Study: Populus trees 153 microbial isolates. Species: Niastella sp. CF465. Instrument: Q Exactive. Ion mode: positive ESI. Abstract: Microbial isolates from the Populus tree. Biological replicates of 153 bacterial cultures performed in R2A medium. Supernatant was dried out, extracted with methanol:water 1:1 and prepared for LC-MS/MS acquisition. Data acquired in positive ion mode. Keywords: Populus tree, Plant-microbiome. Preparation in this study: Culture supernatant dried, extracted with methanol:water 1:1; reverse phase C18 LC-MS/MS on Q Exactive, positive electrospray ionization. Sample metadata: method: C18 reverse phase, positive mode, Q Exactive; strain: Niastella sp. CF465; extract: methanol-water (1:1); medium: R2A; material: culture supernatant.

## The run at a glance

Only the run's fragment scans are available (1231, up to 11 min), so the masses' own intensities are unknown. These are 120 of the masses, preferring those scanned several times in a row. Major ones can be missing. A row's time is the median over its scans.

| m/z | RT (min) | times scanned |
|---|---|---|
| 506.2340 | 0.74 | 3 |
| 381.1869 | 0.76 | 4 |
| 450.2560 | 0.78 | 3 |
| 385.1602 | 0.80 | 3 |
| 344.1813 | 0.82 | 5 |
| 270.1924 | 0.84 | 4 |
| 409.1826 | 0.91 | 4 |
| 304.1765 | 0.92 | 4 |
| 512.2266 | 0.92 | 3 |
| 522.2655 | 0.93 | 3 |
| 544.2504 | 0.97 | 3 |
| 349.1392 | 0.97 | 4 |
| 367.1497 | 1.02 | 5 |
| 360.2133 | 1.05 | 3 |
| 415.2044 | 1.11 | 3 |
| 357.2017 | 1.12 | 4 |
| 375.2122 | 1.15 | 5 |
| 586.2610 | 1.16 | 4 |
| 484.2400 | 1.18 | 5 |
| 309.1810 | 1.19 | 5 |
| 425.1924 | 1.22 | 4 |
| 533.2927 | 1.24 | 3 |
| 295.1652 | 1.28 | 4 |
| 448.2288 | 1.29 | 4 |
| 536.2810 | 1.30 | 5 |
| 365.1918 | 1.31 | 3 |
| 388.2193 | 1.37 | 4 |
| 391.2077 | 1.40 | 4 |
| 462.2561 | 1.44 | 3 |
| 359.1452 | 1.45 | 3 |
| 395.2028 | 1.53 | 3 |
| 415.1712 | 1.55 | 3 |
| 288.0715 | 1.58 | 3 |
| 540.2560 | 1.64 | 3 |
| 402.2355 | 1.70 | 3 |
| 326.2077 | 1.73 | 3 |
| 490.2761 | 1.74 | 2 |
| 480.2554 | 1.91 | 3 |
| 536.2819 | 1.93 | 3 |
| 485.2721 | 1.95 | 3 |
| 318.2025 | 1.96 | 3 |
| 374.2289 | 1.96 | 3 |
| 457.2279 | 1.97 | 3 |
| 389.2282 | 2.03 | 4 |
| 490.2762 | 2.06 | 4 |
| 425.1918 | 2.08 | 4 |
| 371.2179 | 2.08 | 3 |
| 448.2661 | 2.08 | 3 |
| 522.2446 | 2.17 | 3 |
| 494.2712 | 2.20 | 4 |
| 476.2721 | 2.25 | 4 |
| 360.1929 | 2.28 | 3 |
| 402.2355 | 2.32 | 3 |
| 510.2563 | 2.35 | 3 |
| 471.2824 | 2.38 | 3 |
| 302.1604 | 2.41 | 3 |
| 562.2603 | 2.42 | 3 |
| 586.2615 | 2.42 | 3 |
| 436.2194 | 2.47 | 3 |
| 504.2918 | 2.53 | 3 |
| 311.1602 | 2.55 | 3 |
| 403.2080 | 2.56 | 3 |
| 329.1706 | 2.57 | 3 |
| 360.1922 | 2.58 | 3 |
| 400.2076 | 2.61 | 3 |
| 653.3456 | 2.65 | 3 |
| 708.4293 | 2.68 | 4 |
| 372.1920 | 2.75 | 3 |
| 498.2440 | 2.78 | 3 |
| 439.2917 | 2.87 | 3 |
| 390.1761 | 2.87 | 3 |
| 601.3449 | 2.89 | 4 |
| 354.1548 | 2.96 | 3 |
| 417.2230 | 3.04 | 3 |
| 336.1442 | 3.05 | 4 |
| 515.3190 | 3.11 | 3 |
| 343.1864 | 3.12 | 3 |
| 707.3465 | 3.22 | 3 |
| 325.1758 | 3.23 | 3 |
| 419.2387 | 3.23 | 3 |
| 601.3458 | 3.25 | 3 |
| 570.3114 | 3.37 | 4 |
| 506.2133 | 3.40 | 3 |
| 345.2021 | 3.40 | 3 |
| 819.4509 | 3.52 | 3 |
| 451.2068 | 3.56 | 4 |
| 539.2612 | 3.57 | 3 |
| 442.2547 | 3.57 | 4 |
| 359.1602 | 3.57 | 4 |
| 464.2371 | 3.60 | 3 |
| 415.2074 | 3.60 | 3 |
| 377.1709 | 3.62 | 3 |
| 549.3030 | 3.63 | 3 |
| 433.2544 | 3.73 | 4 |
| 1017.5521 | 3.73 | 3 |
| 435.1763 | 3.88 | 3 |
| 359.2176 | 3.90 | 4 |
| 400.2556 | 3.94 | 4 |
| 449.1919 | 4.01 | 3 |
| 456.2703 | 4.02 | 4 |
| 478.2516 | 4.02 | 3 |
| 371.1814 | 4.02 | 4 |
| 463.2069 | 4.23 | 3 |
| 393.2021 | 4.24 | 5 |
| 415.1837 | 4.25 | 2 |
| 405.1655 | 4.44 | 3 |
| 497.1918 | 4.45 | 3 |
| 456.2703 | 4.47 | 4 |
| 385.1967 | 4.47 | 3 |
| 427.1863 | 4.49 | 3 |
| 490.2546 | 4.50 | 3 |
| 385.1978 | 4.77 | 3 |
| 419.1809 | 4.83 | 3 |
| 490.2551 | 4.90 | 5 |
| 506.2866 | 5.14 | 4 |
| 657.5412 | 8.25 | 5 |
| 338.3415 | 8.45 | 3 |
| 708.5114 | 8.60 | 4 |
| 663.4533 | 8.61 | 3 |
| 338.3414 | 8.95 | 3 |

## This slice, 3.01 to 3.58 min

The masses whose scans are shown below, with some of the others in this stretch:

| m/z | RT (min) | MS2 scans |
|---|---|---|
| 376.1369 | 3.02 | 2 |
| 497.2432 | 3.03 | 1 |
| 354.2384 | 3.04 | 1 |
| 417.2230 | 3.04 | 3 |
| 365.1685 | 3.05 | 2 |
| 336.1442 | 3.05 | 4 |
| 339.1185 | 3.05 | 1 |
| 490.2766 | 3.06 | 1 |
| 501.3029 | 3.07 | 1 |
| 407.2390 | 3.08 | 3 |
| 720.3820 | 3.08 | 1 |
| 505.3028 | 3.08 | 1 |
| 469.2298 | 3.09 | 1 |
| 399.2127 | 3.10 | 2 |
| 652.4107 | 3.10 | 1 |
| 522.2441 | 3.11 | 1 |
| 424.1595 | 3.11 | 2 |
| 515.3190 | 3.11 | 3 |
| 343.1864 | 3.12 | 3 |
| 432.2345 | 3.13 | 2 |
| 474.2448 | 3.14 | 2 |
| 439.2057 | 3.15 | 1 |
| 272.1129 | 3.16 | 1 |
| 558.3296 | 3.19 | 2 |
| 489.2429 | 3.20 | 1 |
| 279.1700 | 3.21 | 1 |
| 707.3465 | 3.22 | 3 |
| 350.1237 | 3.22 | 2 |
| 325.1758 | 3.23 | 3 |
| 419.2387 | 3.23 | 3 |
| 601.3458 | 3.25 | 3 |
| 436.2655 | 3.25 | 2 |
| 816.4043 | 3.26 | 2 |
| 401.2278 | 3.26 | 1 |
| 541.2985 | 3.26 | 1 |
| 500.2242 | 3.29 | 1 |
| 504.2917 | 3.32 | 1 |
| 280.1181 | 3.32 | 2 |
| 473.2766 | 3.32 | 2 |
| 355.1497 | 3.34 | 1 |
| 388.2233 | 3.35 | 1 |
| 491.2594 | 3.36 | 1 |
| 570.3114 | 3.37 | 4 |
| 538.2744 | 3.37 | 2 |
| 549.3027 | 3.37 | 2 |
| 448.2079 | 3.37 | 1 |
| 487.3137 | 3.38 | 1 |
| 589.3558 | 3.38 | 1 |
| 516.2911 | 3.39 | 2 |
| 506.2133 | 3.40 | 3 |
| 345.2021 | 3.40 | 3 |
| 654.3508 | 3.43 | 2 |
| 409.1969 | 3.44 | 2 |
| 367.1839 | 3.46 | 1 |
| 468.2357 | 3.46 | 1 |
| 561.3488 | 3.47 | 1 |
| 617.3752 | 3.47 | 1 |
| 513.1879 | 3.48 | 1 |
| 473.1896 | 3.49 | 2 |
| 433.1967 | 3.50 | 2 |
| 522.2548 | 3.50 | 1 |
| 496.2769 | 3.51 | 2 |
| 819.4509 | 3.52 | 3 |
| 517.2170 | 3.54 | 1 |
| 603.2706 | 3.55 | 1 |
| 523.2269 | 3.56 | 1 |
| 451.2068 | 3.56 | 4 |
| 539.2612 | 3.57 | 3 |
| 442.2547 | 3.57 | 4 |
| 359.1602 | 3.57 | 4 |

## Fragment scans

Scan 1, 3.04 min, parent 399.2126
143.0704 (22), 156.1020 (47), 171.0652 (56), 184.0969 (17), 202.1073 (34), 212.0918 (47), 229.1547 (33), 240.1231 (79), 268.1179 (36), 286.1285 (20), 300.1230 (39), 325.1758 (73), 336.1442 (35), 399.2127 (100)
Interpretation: Ion formula C19H31N2O7+; adduct and structure open.
Peaks:
143.0704: C7H11O3+
156.1020: C8H14NO2+
171.0652: C8H11O4+
184.0969: C9H14NO3+
202.1073: C9H16NO4+ loss of C10H15NO3
212.0918: C10H14NO4+ loss of C9H17NO3
229.1547: C11H21N2O3+ loss of C8H10O4
240.1231: C12H18NO4+ loss of C7H13NO3
268.1179: C13H18NO5+ loss of C6H13NO2
286.1285: C13H20NO6+ loss of C6H11NO
300.1230: C17H18NO4+
325.1758: C16H25N2O5+ loss of C3H6O2
336.1442: C17H22NO6+
399.2127: C19H31N2O7+ precursor

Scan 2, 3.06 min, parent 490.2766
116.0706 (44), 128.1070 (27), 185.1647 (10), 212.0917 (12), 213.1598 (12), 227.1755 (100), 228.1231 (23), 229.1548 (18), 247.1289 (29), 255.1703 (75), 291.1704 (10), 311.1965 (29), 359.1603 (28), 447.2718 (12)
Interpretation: Ion formula probably C22H40N3O9+. This ion alone may not settle the call.
Peaks:
116.0706: C5H10NO2+
128.1070: C7H14NO+
185.1647: C10H21N2O+
212.0917: C10H14NO4+
213.1598: C11H21N2O2+
227.1755: C12H23N2O2+
228.1231: C11H18NO4+
229.1548: C11H21N2O3+
247.1289: C10H19N2O5+
255.1703: C13H23N2O3+
311.1965: C16H27N2O4+ loss of C6H13NO5
359.1603: C19H23N2O5+
447.2718: C21H39N2O8+ loss of HNCO

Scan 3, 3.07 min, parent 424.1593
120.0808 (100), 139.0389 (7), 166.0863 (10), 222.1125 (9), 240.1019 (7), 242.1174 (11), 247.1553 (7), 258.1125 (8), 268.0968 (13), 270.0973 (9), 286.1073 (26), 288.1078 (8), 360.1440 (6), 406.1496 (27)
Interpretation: C20H26NO9+; most likely C20H25NO9 as [M+H]+. No structure assigned. Likely class: Carboxylic acids and derivatives.
Peaks:
139.0389: C7H7O3+
166.0863: C9H12NO2+
222.1125: C12H16NO3+
240.1019: C15H14NO2+ loss of C5H12O7
242.1174: C15H16NO2+ loss of C5H10O7
258.1125: C15H16NO3+ loss of C5H10O6
270.0973: C12H16NO6+ loss of C8H10O3
286.1073: C16H16NO4+ loss of C4H10O5
288.1078: C12H18NO7+ loss of C8H8O2
360.1440: C19H22NO6+ loss of CH2O2 + H2O
406.1496: C20H24NO8+ loss of H2O

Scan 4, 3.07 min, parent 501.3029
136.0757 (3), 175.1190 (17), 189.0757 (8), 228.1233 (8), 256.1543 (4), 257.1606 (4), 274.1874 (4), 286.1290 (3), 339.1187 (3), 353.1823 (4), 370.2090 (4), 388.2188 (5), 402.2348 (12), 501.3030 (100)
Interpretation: C22H41N6O7+; most likely C22H40N6O7 as [M+H]+. No structure assigned.
Peaks:
136.0757: C8H10NO+
175.1190: C6H15N4O2+
189.0757: C8H13O5+
228.1233: C11H18NO4+
256.1543: C13H22NO4+
257.1606: C11H21N4O3+
274.1874: C11H24N5O3+
286.1290: C13H20NO6+
353.1823: C16H25N4O5+ loss of C6H16N2O2
370.2090: C16H28N5O5+ loss of C6H13NO2
388.2188: C16H30N5O6+ loss of C6H11NO
402.2348: C17H32N5O6+ loss of C5H9NO
501.3030: C22H41N6O7+ precursor

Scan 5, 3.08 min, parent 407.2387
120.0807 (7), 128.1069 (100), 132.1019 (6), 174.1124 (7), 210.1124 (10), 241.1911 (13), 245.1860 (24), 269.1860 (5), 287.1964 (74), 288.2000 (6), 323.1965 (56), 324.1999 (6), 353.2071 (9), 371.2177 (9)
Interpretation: Ion formula C18H35N2O8+; adduct and structure open.
Peaks:
128.1069: C7H14NO+
132.1019: C6H14NO2+
174.1124: C8H16NO3+
210.1124: C11H16NO3+
241.1911: C13H25N2O2+ loss of C5H10O6
245.1860: C12H25N2O3+ loss of C6H10O5
269.1860: C14H25N2O3+ loss of C4H10O5
287.1964: C14H27N2O4+ loss of C4H8O4
323.1965: C17H27N2O4+
353.2071: C18H29N2O5+ loss of 3 H2O
371.2177: C18H31N2O6+ loss of 2 H2O

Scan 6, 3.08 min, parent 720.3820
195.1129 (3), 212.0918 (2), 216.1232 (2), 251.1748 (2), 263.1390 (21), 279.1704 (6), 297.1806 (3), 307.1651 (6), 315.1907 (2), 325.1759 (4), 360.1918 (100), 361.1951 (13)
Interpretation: No confident formula. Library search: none.

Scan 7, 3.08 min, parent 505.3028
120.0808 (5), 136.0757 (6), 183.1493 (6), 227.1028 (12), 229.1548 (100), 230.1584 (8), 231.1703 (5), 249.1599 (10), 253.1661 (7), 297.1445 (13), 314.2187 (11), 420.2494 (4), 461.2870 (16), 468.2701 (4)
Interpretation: [M+H]+ of C26H40N4O6; a weak lead is Neuromedin N (1-4), CCC(C)C(N)C(=O)N1CCCC1C(=O)NC(Cc1ccc(O)cc1)C(=O)NC(C(=O)O)C(C)CC or something close to it. This scan alone may not settle the call.
Peaks:
136.0757: C8H10NO+
183.1493: C10H19N2O+
227.1028: C10H15N2O4+
229.1548: C11H21N2O3+
231.1703: C11H23N2O3+
249.1599: C14H21N2O2+
253.1661: C12H21N4O2+
297.1445: C14H21N2O5+
420.2494: C22H34N3O5+ loss of C4H7NO
461.2870: C25H39N3O5+•

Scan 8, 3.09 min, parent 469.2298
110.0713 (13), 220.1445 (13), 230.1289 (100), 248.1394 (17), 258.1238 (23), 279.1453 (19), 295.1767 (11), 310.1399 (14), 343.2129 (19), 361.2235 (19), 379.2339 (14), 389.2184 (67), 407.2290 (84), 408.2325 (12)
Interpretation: Tentative formulas, best first: C21H33N4O8+, score 0.64. The first would be C21H32N4O8 as [M+H]+. If C21H33N4O8+: fragment formulas: 407.2290 C20H31N4O5+, 379.2339 C19H31N4O4+, 310.1399 C14H20N3O5+, 295.1767 C14H23N4O3+, 279.1453 C13H19N4O3+, 258.1238 C14H16N3O2+, 248.1394 C13H18N3O2+, 230.1289 C13H16N3O+, 220.1445 C12H18N3O+, 110.0713 C5H8N3+. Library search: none.

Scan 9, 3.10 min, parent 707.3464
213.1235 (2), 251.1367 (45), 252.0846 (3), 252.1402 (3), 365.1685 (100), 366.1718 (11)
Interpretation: Ion formula probably C32H52N4NaO12+.
Peaks:
251.1367: C11H20N2NaO3+

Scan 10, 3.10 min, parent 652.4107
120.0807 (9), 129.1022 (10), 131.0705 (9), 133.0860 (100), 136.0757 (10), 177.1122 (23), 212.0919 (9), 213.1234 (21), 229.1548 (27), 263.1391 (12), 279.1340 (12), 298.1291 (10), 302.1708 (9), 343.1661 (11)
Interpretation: Likely HO-PEG14-OH, OCCOCCOCCOCCOCCOCCOCCOCCOCCOCCOCCOCCOCCOCCO or a close isomer (C28H58O15, [M+NH4]+). Likely class: Organooxygen compounds.
Ranked candidates for C28H58O15 [M+NH4]+:
HO-PEG14-OH, OCCOCCOCCOCCOCCOCCOCCOCCOCCOCCOCCOCCOCCOCCO, p=34%
other, p=66%
Peaks:
131.0705: C6H11O3+
133.0860: C6H13O3+
177.1122: C8H17O4+
212.0919: C10H14NO4+
298.1291: C14H20NO6+

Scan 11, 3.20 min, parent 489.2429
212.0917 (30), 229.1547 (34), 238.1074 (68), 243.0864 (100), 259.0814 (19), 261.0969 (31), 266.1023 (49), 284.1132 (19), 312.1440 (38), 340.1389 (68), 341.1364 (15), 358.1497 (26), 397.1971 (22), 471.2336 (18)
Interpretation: C22H37N2O10+; most likely C22H36N2O10 as [M+H]+. No structure assigned. Likely class: Carboxylic acids and derivatives.
Peaks:
212.0917: C10H14NO4+
229.1547: C11H21N2O3+
238.1074: C12H16NO4+
243.0864: C11H15O6+
259.0814: C11H15O7+
261.0969: C11H17O7+
266.1023: C13H16NO5+
284.1132: C13H18NO6+
312.1440: C15H22NO6+ loss of C7H15NO4
340.1389: C16H22NO7+ loss of C6H15NO3
358.1497: C16H24NO8+ loss of C6H13NO2
397.1971: C19H29N2O7+ loss of C3H8O3
471.2336: C22H35N2O9+ loss of H2O

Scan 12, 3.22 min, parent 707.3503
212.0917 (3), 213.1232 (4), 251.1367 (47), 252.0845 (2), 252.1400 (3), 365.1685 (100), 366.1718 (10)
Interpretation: Ion formula probably C32H52N4NaO12+.
Peaks:
213.1232: C10H17N2O3+
251.1367: C11H20N2NaO3+
365.1685: C16H26N2NaO6+

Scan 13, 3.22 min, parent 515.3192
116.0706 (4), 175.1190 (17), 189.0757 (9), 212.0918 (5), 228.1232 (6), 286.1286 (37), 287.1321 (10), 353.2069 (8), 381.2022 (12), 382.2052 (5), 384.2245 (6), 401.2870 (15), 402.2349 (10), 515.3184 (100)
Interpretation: C23H43N6O7+; most likely C23H42N6O7 as [M+H]+. No structure assigned.
Peaks:
116.0706: C5H10NO2+
175.1190: C6H15N4O2+
189.0757: C8H13O5+
212.0918: C10H14NO4+
228.1232: C11H18NO4+
286.1286: C13H20NO6+
353.2069: C18H29N2O5+ loss of C5H14N4O2
381.2022: C19H29N2O6+ loss of C4H14N4O
384.2245: C17H30N5O5+ loss of C6H13NO2
401.2870: C18H37N6O4+ loss of C5H6O3
402.2349: C17H32N5O6+ loss of C6H11NO
515.3184: C23H43N6O7+ precursor

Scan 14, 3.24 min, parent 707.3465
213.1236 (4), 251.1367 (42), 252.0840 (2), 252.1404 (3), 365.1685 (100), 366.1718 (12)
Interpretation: Ion formula probably C32H52N4NaO12+.
Peaks:
251.1367: C11H20N2NaO3+
365.1685: C16H26N2NaO6+

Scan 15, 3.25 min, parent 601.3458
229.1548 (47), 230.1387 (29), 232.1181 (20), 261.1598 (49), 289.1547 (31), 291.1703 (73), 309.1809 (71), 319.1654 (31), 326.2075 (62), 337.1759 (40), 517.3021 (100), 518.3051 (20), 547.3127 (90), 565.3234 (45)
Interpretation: C28H49N4O10+; most likely C28H48N4O10 as [M+H]+. No structure assigned.
Peaks:
229.1548: C11H21N2O3+
230.1387: C11H20NO4+
232.1181: C10H18NO5+
261.1598: C15H21N2O2+
289.1547: C16H21N2O3+
291.1703: C16H23N2O3+
309.1809: C16H25N2O4+
319.1654: C17H23N2O4+
326.2075: C16H28N3O4+
337.1759: C17H25N2O5+
547.3127: C28H43N4O7+ loss of 3 H2O
565.3234: C28H45N4O8+ loss of 2 H2O

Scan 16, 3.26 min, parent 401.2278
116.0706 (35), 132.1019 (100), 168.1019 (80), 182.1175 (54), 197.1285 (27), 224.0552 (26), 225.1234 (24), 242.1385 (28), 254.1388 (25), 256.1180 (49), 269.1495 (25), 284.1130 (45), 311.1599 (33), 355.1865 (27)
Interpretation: Ion formula probably C19H33N2O7+. This scan alone may not settle the call.
Peaks:
116.0706: C5H10NO2+
132.1019: C6H14NO2+
168.1019: C9H14NO2+
182.1175: C10H16NO2+
197.1285: C10H17N2O2+
225.1234: C11H17N2O3+ loss of C8H16O4
242.1385: C12H20NO4+ loss of C7H13NO3
254.1388: C13H20NO4+ loss of C6H13NO3
256.1180: C12H18NO5+ loss of C7H15NO2
269.1495: C13H21N2O4+ loss of C6H12O3
284.1130: C13H18NO6+ loss of C6H15NO
311.1599: C15H23N2O5+ loss of C4H10O2
355.1865: C17H27N2O6+ loss of C2H6O

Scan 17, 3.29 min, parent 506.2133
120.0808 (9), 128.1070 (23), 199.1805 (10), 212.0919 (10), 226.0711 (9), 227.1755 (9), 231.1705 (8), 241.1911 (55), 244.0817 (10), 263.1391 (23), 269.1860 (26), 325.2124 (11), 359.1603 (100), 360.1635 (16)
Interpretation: C24H32N3O9+; most likely C24H31N3O9 as [M+H]+. No structure assigned. This scan alone may not settle the call.
Peaks:
128.1070: C7H14NO+
199.1805: C11H23N2O+
212.0919: C10H14NO4+
226.0711: C10H12NO5+
227.1755: C12H23N2O2+
231.1705: C11H23N2O3+
241.1911: C13H25N2O2+
244.0817: C10H14NO6+
263.1391: C14H19N2O3+
269.1860: C14H25N2O3+
359.1603: C19H23N2O5+ loss of C5H9NO4

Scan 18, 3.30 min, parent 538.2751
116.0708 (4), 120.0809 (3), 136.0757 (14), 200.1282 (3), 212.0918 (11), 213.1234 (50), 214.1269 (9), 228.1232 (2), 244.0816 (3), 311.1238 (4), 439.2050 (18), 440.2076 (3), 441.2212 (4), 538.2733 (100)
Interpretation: Low-mass fragments fit 136.0757 C8H10NO+, 116.0708 C5H10NO2+. No confident formula. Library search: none.

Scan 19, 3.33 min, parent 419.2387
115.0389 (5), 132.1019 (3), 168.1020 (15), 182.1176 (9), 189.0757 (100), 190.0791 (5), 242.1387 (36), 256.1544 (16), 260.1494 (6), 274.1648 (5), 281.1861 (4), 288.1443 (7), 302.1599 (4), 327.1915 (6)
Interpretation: Ion formula probably C19H35N2O8+.
Peaks:
115.0389: C5H7O3+
168.1020: C9H14NO2+
182.1176: C10H16NO2+
189.0757: C8H13O5+
242.1387: C12H20NO4+ loss of C7H15NO4
256.1544: C13H22NO4+ loss of C6H13NO4
260.1494: C12H22NO5+ loss of C7H13NO3
274.1648: C13H24NO5+ loss of C6H11NO3
281.1861: C15H25N2O3+ loss of C4H10O5
288.1443: C13H22NO6+ loss of C6H13NO2
327.1915: C16H27N2O5+ loss of C3H8O3

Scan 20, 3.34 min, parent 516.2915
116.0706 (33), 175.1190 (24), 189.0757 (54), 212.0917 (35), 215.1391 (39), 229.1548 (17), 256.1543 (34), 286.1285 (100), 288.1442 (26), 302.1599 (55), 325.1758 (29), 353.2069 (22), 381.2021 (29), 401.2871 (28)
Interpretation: Ion formula probably C24H42N3O9+. This scan alone may not settle the call.
Peaks:
116.0706: C5H10NO2+
189.0757: C8H13O5+
212.0917: C10H14NO4+
215.1391: C10H19N2O3+
229.1548: C11H21N2O3+
256.1543: C13H22NO4+
286.1285: C13H20NO6+
288.1442: C13H22NO6+
302.1599: C14H24NO6+
325.1758: C16H25N2O5+ loss of C8H17NO4
353.2069: C18H29N2O5+ loss of C6H13NO4
381.2021: C19H29N2O6+ loss of C5H13NO3

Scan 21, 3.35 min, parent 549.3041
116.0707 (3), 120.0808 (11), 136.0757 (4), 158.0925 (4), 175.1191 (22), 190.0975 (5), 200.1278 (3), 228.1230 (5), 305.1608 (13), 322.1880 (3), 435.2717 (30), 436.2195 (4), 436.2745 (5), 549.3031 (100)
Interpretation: C26H41N6O7+; most likely C26H40N6O7 as [M+H]+. No structure assigned.
Peaks:
116.0707: C5H10NO2+
136.0757: C8H10NO+
158.0925: C6H12N3O2+
175.1191: C6H15N4O2+
190.0975: C10H12N3O+
200.1278: C10H18NO3+
228.1230: C11H18NO4+
322.1880: C15H24N5O3+
435.2717: C21H35N6O4+ loss of C5H6O3
436.2195: C20H30N5O6+ loss of C6H11NO
549.3031: C26H41N6O7+ precursor

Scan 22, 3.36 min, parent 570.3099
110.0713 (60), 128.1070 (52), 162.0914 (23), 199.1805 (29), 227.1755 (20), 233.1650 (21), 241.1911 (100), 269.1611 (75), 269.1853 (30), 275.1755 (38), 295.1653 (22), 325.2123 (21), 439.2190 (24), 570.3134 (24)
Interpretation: Low-mass fragments fit 128.1070 C7H14NO+, 110.0713 C5H8N3+. No confident formula. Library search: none.

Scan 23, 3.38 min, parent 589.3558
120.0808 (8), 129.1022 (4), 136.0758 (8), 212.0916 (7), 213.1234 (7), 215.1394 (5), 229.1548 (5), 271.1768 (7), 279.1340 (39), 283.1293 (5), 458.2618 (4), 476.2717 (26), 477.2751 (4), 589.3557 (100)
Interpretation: Low-mass fragments fit 136.0758 C8H10NO+. No confident formula. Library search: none.

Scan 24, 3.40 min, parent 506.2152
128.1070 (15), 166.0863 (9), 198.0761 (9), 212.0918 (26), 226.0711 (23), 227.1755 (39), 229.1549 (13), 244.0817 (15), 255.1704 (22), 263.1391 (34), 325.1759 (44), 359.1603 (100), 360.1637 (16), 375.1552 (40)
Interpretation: Ion formula probably C24H32N3O9+.
Peaks:
128.1070: C7H14NO+
166.0863: C9H12NO2+
198.0761: C9H12NO4+
212.0918: C10H14NO4+
226.0711: C10H12NO5+
227.1755: C12H23N2O2+
229.1549: C11H21N2O3+
244.0817: C10H14NO6+
255.1704: C13H23N2O3+
263.1391: C14H19N2O3+
325.1759: C16H25N2O5+ loss of C8H7NO4
359.1603: C19H23N2O5+ loss of C5H9NO4
375.1552: C19H23N2O6+ loss of C5H9NO3

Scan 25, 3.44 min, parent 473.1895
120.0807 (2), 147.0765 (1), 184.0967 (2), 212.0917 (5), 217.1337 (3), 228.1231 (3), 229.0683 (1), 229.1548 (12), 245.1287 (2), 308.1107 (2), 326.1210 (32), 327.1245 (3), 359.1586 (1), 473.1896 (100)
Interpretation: C22H30N2NaO8+; most likely C22H30N2O8 as [M+Na]+. No structure assigned. Likely class: Carboxylic acids and derivatives. This ion alone may not settle the call.
Peaks:
184.0967: C9H14NO3+
212.0917: C10H14NO4+
217.1337: C13H17N2O+
228.1231: C11H18NO4+
229.1548: C11H21N2O3+
245.1287: C14H17N2O2+
308.1107: C13H19NNaO6+ loss of C9H11NO2
326.1210: C13H21NNaO7+ loss of C9H9NO
359.1586: C17H24N2NaO5+ loss of C5H6O3
473.1896: C22H30N2NaO8+ precursor

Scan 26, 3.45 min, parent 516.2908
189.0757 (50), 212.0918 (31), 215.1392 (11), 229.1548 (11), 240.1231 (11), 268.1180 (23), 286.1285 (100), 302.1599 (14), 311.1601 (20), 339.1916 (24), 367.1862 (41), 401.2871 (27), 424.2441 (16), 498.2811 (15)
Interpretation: C24H42N3O9+; most likely C24H41N3O9 as [M+H]+. No structure assigned.
Peaks:
189.0757: C8H13O5+
212.0918: C10H14NO4+
215.1392: C10H19N2O3+
229.1548: C11H21N2O3+
240.1231: C12H18NO4+
268.1180: C13H18NO5+
286.1285: C13H20NO6+
302.1599: C14H24NO6+
311.1601: C15H23N2O5+
339.1916: C17H27N2O5+ loss of C7H15NO4
367.1862: C18H27N2O6+ loss of C6H15NO3
424.2441: C21H34N3O6+ loss of C3H8O3
498.2811: C24H40N3O8+ loss of H2O

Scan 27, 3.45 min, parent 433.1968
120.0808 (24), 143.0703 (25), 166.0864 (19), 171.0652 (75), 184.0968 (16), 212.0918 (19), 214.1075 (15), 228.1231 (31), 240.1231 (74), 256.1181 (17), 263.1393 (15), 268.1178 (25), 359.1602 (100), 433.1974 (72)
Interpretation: C22H29N2O7+; most likely C22H28N2O7 as [M+H]+. No structure assigned.
Peaks:
143.0703: C7H11O3+
166.0864: C9H12NO2+
171.0652: C8H11O4+
184.0968: C9H14NO3+
212.0918: C10H14NO4+
214.1075: C10H16NO4+
228.1231: C11H18NO4+
240.1231: C12H18NO4+ loss of C10H11NO3
256.1181: C12H18NO5+ loss of C10H11NO2
263.1393: C14H19N2O3+ loss of C8H10O4
268.1178: C13H18NO5+ loss of C9H11NO2
359.1602: C19H23N2O5+ loss of C3H6O2
433.1974: C22H29N2O7+ precursor

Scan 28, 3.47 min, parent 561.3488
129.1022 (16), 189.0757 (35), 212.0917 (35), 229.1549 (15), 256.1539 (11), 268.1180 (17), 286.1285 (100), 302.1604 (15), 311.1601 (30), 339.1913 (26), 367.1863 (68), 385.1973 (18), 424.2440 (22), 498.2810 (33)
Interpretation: No confident formula. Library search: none.

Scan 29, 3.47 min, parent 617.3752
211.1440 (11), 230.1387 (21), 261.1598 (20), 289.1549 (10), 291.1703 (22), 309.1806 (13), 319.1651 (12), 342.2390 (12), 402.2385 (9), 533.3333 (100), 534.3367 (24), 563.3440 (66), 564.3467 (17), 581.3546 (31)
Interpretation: Mass differences fit 2 H2O to 581.3546, 3 H2O to 563.3440. No confident formula. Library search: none.

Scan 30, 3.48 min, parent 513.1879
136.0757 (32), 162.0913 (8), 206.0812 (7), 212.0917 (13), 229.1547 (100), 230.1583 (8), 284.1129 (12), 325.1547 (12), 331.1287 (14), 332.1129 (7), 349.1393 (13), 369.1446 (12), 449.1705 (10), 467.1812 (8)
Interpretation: C26H29N2O9+; most likely C26H28N2O9 as [M+H]+. No structure assigned.
Peaks:
136.0757: C8H10NO+
162.0913: C10H12NO+
206.0812: C11H12NO3+
212.0917: C10H14NO4+
229.1547: C11H21N2O3+
284.1129: C13H18NO6+
325.1547: C19H21N2O3+ loss of C7H8O6
331.1287: C17H19N2O5+ loss of C9H10O4
332.1129: C17H18NO6+ loss of C9H11NO3
349.1393: C17H21N2O6+ loss of C9H8O3
369.1446: C20H21N2O5+ loss of C6H8O4
449.1705: C25H25N2O6+ loss of CH2O2 + H2O
467.1812: C25H27N2O7+ loss of CH2O2

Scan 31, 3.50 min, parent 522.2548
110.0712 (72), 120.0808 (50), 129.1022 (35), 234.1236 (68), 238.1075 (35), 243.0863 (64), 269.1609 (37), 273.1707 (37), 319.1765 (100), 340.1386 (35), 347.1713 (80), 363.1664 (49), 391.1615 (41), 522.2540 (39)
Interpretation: Ion formula probably C24H36N5O8+. This spectrum alone may not be enough to confirm it.
Peaks:
110.0712: C5H8N3+
234.1236: C12H16N3O2+
238.1075: C12H16NO4+
243.0863: C11H15O6+
269.1609: C12H21N4O3+
319.1765: C16H23N4O3+
340.1386: C16H22NO7+ loss of C8H14N4O
363.1664: C17H23N4O5+ loss of C7H13NO3
391.1615: C18H23N4O6+ loss of C6H13NO2
522.2540: C24H36N5O8+ precursor

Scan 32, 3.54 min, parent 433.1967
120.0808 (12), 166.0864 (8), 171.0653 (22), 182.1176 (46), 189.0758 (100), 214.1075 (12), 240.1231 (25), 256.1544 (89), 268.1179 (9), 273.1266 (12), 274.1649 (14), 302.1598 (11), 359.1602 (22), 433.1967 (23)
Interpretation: Ion formula probably C22H29N2O7+. This scan alone may not settle the call.
Peaks:
166.0864: C9H12NO2+
171.0653: C8H11O4+
182.1176: C10H16NO2+
189.0758: C8H13O5+
214.1075: C10H16NO4+
240.1231: C12H18NO4+ loss of C10H11NO3
256.1544: C13H22NO4+ loss of C9H7NO3
268.1179: C13H18NO5+ loss of C9H11NO2
273.1266: C20H17O+
274.1649: C13H24NO5+ loss of C9H5NO2
302.1598: C14H24NO6+ loss of C8H5NO
359.1602: C19H23N2O5+ loss of C3H6O2
433.1967: C22H29N2O7+ precursor

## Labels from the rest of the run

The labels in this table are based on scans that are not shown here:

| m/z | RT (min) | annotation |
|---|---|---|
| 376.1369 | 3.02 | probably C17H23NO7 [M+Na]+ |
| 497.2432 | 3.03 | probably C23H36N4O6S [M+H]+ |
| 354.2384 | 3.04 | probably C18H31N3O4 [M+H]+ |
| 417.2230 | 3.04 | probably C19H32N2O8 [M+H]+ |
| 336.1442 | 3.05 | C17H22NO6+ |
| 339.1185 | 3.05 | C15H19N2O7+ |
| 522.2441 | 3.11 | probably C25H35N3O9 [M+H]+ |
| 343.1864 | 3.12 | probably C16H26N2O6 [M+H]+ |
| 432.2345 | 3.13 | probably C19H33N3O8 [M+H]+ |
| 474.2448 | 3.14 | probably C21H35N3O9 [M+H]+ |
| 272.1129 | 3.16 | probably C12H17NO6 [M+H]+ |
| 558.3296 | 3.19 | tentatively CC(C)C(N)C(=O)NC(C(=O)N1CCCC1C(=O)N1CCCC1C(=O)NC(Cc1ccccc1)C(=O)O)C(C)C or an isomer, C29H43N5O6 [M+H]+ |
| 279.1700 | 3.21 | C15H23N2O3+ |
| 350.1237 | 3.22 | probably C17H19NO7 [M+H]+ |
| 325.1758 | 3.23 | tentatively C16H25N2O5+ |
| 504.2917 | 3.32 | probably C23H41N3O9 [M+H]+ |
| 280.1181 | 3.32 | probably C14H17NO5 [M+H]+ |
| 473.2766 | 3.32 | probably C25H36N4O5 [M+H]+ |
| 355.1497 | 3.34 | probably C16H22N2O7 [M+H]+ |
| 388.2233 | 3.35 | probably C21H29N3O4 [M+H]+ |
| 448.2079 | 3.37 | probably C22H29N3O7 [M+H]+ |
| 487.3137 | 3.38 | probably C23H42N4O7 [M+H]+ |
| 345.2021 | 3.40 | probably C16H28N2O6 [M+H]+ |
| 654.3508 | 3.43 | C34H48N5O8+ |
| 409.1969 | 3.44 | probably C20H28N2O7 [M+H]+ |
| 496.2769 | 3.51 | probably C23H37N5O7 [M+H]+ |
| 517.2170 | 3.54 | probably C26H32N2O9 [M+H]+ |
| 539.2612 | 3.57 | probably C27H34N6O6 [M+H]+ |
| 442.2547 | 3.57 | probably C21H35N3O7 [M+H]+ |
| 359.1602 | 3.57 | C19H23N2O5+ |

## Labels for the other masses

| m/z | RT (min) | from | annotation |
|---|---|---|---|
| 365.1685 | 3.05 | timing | probably [M+Na]+ of the molecule that gives 343.1864 (C16H26N2O6) |
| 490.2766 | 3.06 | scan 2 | tentatively C22H40N3O9+ |
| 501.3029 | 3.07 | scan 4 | probably C22H40N6O7 [M+H]+ |
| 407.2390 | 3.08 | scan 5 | C18H35N2O8+ |
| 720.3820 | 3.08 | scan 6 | unknown |
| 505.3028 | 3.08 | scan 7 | tentatively Neuromedin N (1-4) or an isomer, C26H40N4O6 [M+H]+ |
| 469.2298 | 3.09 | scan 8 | unknown |
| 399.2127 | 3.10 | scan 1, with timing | probably [M+H-H2O]+ of the molecule that gives 417.2230 (C19H32N2O8) |
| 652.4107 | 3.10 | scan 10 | likely HO-PEG14-OH or an isomer, C28H58O15 [M+NH4]+, usually a lab contaminant |
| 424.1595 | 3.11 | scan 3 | probably C20H25NO9 [M+H]+ |
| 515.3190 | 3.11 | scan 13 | probably C23H42N6O7 [M+H]+ |
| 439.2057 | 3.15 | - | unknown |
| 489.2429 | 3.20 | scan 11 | probably C22H36N2O10 [M+H]+ |
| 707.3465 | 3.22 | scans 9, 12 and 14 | tentatively C32H52N4NaO12+ |
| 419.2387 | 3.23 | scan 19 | tentatively C19H35N2O8+ |
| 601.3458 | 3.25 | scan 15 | probably C28H48N4O10 [M+H]+ |
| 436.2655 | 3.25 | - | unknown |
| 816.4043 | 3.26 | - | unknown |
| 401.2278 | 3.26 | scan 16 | tentatively C19H33N2O7+ |
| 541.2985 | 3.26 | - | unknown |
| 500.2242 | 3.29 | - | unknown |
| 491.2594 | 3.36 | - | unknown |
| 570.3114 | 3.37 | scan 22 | unknown |
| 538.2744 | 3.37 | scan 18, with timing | probably [M+Na]+ of the molecule that gives 516.2911 (C24H41N3O9) |
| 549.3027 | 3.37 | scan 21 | probably C26H40N6O7 [M+H]+ |
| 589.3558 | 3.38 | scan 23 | unknown |
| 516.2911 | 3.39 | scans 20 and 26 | probably C24H41N3O9 [M+H]+ |
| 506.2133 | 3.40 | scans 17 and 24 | probably C24H31N3O9 [M+H]+ |
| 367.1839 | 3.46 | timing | probably [M+Na]+ of the molecule that gives 345.2021 (C16H28N2O6) |
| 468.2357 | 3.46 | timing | probably [M+NH4]+ of the molecule that gives 473.1896 (C22H30N2O8) |
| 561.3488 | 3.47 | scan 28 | unknown |
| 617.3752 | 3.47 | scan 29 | unknown |
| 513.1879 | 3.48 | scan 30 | probably C26H28N2O9 [M+H]+ |
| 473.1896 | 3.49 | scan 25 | probably C22H30N2O8 [M+Na]+ |
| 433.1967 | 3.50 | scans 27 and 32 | probably C22H28N2O7 [M+H]+ |
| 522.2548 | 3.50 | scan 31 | tentatively C24H36N5O8+ |
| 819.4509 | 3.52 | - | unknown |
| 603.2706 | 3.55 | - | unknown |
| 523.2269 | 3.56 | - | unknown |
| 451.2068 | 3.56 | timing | probably [M+H]+ of the molecule that gives 473.1896 (C22H30N2O8) |

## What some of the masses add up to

- At 3.04 min, 2 masses probably come from one molecule, C19H32N2O8: 417.2230 [M+H]+ and 399.2127 [M+H-H2O]+.
- At 3.12 min, 2 masses probably come from one molecule, C16H26N2O6: 343.1864 [M+H]+ and 365.1685 [M+Na]+.
- At 3.39 min, 2 masses probably come from one molecule, C24H41N3O9: 516.2911 [M+H]+ and 538.2744 [M+Na]+.
- At 3.40 min, 2 masses probably come from one molecule, C16H28N2O6: 345.2021 [M+H]+ and 367.1839 [M+Na]+.
- At 3.49 min, 3 masses probably come from one molecule, C22H30N2O8: 473.1896 [M+Na]+, 451.2068 [M+H]+ and 468.2357 [M+NH4]+.